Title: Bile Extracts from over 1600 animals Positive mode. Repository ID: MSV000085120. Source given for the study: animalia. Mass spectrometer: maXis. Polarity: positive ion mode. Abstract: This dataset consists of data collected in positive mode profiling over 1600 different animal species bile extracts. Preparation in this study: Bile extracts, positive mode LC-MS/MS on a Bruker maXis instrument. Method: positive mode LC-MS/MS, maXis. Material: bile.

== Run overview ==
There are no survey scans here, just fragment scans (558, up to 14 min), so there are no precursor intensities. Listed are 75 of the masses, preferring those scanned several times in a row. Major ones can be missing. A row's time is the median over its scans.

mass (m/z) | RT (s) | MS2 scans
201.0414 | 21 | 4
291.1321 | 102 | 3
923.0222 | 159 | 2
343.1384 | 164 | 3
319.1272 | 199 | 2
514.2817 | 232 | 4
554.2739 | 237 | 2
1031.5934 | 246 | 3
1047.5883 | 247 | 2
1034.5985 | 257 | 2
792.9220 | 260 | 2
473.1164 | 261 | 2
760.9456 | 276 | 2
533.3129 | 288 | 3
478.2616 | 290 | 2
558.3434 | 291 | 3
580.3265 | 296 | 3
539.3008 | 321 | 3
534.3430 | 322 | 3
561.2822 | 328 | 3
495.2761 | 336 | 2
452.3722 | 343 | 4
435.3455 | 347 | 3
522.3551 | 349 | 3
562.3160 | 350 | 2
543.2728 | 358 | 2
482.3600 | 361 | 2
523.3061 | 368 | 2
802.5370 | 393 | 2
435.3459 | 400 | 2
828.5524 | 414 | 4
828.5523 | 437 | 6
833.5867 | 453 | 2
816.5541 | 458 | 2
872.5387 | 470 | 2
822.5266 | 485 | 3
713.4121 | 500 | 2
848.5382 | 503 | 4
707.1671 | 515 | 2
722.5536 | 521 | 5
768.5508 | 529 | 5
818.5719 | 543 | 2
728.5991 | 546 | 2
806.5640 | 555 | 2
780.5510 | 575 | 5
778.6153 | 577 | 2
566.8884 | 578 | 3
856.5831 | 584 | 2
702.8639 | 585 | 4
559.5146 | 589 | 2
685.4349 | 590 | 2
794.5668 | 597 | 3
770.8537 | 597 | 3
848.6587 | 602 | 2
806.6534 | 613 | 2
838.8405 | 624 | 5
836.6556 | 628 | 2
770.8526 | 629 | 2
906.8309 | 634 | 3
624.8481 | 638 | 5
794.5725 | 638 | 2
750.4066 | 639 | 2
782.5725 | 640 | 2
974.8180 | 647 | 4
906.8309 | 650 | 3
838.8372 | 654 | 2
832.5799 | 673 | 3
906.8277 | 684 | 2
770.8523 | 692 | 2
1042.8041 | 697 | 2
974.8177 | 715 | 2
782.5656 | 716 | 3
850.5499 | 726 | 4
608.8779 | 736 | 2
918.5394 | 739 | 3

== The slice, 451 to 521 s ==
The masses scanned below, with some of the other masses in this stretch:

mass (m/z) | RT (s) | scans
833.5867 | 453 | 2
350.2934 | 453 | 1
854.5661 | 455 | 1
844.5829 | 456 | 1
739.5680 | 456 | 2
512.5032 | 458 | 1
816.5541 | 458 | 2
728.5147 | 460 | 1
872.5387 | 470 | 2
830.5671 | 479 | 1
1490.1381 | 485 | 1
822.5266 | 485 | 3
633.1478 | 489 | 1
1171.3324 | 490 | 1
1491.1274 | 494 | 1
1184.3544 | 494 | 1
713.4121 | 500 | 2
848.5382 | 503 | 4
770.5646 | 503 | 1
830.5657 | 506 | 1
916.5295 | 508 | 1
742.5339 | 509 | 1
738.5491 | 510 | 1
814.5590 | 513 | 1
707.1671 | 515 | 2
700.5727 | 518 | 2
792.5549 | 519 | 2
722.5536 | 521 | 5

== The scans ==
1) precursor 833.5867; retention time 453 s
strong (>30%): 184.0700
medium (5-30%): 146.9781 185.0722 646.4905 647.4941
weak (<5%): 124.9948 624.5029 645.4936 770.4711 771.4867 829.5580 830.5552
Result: Composition C48H83NO8P+; not identified further. The selected precursor is its M+1 isotope peak.

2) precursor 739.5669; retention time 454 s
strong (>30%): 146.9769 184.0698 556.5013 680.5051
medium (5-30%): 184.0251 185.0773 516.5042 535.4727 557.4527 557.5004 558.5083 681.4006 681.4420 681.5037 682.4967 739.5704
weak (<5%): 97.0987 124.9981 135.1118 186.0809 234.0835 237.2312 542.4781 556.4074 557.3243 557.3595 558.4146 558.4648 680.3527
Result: Composition C40H81N2NaO6P+; not identified further. This scan alone may not settle the call.

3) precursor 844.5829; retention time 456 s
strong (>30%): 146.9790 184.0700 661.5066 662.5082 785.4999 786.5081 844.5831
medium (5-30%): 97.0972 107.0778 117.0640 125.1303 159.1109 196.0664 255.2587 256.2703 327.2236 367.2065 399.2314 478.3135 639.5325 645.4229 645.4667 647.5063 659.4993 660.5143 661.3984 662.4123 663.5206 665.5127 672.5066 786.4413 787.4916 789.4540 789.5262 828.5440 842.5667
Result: Ion formula probably C47H84NNaO8P+.

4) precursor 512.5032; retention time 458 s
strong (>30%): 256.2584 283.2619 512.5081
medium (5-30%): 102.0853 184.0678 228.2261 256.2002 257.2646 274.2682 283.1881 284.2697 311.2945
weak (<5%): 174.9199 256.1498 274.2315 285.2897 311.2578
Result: Composition C32H66NO3+; not identified further. This scan alone may not settle the call. Some main peaks are unassigned, so the spectrum may be mixed.

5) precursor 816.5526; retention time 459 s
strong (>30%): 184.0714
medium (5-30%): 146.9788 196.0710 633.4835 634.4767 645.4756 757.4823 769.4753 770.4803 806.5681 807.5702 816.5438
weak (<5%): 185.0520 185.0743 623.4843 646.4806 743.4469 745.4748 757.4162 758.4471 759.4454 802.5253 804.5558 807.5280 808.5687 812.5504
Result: Fragment formulas: 757.4823 C44H70O8P+, 184.0714 C5H15NO4P+. Ion formula probably C47H79NO8P+.

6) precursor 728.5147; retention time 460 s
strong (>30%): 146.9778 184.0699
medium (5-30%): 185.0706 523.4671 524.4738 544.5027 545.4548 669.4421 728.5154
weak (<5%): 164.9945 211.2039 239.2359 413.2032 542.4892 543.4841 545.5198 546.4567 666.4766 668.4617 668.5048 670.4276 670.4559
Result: Assigned ions: 669.4421 C35H67NaO8P+, 668.4617 C35H68NNaO7P+, 666.4766 C36H70NNaO6P+. Ion formula probably C38H76NNaO8P+. Estimated probability 0.75. Class: Glycerophospholipids.

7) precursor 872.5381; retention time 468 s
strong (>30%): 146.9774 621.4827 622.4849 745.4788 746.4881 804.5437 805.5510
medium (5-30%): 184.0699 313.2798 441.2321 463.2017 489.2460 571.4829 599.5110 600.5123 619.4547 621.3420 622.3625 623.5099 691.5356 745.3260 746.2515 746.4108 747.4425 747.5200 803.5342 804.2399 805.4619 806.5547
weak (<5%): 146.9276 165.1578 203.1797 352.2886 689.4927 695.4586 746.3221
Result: Ion formula probably C47H80NNaO10P+. This ion alone may not settle the call. Estimated probability 0.56.

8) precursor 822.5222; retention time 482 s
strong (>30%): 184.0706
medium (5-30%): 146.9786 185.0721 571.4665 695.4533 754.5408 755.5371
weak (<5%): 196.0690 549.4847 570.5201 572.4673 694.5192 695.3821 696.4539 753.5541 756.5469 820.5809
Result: Composition C45H77NO10P+; not identified further.

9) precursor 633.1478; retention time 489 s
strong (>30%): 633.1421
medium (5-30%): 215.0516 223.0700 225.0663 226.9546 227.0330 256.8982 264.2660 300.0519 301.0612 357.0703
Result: Likely siloxane background ion. This scan alone may not settle the call. Estimated probability 0.93.

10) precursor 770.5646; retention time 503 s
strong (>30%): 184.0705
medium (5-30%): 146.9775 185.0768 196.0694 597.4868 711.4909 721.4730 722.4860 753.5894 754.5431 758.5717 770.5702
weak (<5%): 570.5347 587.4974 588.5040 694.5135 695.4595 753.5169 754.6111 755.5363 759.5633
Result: Fragments: 754.5431 C42H77NO8P+, 711.4909 C40H72O8P+. Ion formula probably C43H81NO8P+.

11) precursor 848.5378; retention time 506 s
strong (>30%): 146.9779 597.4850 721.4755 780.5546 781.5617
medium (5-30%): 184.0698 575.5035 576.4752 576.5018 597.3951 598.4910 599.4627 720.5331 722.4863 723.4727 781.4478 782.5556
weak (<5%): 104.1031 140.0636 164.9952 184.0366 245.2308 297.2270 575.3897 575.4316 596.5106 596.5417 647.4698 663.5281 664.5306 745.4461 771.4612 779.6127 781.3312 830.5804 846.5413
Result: Ion formula probably C45H80NNaO10P+. This ion alone may not settle the call. Estimated probability 0.81.

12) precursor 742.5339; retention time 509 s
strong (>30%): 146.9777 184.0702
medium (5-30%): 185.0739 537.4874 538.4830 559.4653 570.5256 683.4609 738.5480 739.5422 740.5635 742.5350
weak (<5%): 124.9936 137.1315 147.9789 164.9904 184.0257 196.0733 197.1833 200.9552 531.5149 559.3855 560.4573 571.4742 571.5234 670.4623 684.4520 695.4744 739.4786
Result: Peaks explained: 683.4609 C36H69NaO8P+, 137.1315 C10H17+. Ion formula probably C39H78NNaO8P+. Estimated probability 0.82. Class: Glycerophospholipids.

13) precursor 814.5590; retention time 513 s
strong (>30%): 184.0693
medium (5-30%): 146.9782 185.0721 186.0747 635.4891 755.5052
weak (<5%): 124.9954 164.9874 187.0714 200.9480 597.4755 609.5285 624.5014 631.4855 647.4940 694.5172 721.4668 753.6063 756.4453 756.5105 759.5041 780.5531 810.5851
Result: Ion formula probably C44H81NO10P+.

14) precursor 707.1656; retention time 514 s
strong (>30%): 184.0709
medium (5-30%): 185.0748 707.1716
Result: Likely siloxane background ion. This scan alone may not settle the call. Estimated probability 0.93.

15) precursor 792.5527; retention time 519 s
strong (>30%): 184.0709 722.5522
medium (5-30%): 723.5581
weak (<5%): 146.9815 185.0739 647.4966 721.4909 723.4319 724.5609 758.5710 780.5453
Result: Composition C45H79NO8P+; not identified further. This scan alone may not settle the call.

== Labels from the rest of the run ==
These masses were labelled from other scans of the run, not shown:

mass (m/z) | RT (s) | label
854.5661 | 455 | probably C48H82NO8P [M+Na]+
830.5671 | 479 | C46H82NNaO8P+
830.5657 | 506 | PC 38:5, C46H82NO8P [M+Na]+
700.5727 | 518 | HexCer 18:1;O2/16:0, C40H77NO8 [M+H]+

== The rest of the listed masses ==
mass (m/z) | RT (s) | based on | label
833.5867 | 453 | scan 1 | perhaps an isotope peak of C48H83NO8P+
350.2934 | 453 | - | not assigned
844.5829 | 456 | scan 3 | tentatively C47H84NNaO8P+
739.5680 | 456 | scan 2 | probably C40H81N2NaO6P+
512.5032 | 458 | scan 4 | probably C32H66NO3+ (the spectrum may be mixed)
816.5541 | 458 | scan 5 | tentatively C47H79NO8P+
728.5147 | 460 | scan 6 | tentatively C38H76NNaO8P+
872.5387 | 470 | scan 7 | tentatively C47H80NNaO10P+
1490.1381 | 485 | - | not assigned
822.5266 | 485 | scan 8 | probably C45H77NO10P+
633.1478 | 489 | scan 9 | probably a siloxane background ion
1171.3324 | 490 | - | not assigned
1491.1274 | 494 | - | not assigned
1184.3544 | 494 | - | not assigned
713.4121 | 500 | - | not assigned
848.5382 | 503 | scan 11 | tentatively C45H80NNaO10P+
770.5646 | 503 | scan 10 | tentatively C43H81NO8P+
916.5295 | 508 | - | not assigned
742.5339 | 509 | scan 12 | tentatively C39H78NNaO8P+
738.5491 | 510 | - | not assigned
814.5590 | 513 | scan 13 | tentatively C44H81NO10P+
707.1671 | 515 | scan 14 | probably a siloxane background ion
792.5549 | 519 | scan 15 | probably C45H79NO8P+
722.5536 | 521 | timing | probably [M+Na]+ of the molecule that gives 700.5727 (HexCer 18:1;O2/16:0)

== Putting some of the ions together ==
- At 518 s, 2 masses probably come from one molecule, HexCer 18:1;O2/16:0 (C40H77NO8): 700.5727 [M+H]+ and 722.5536 [M+Na]+.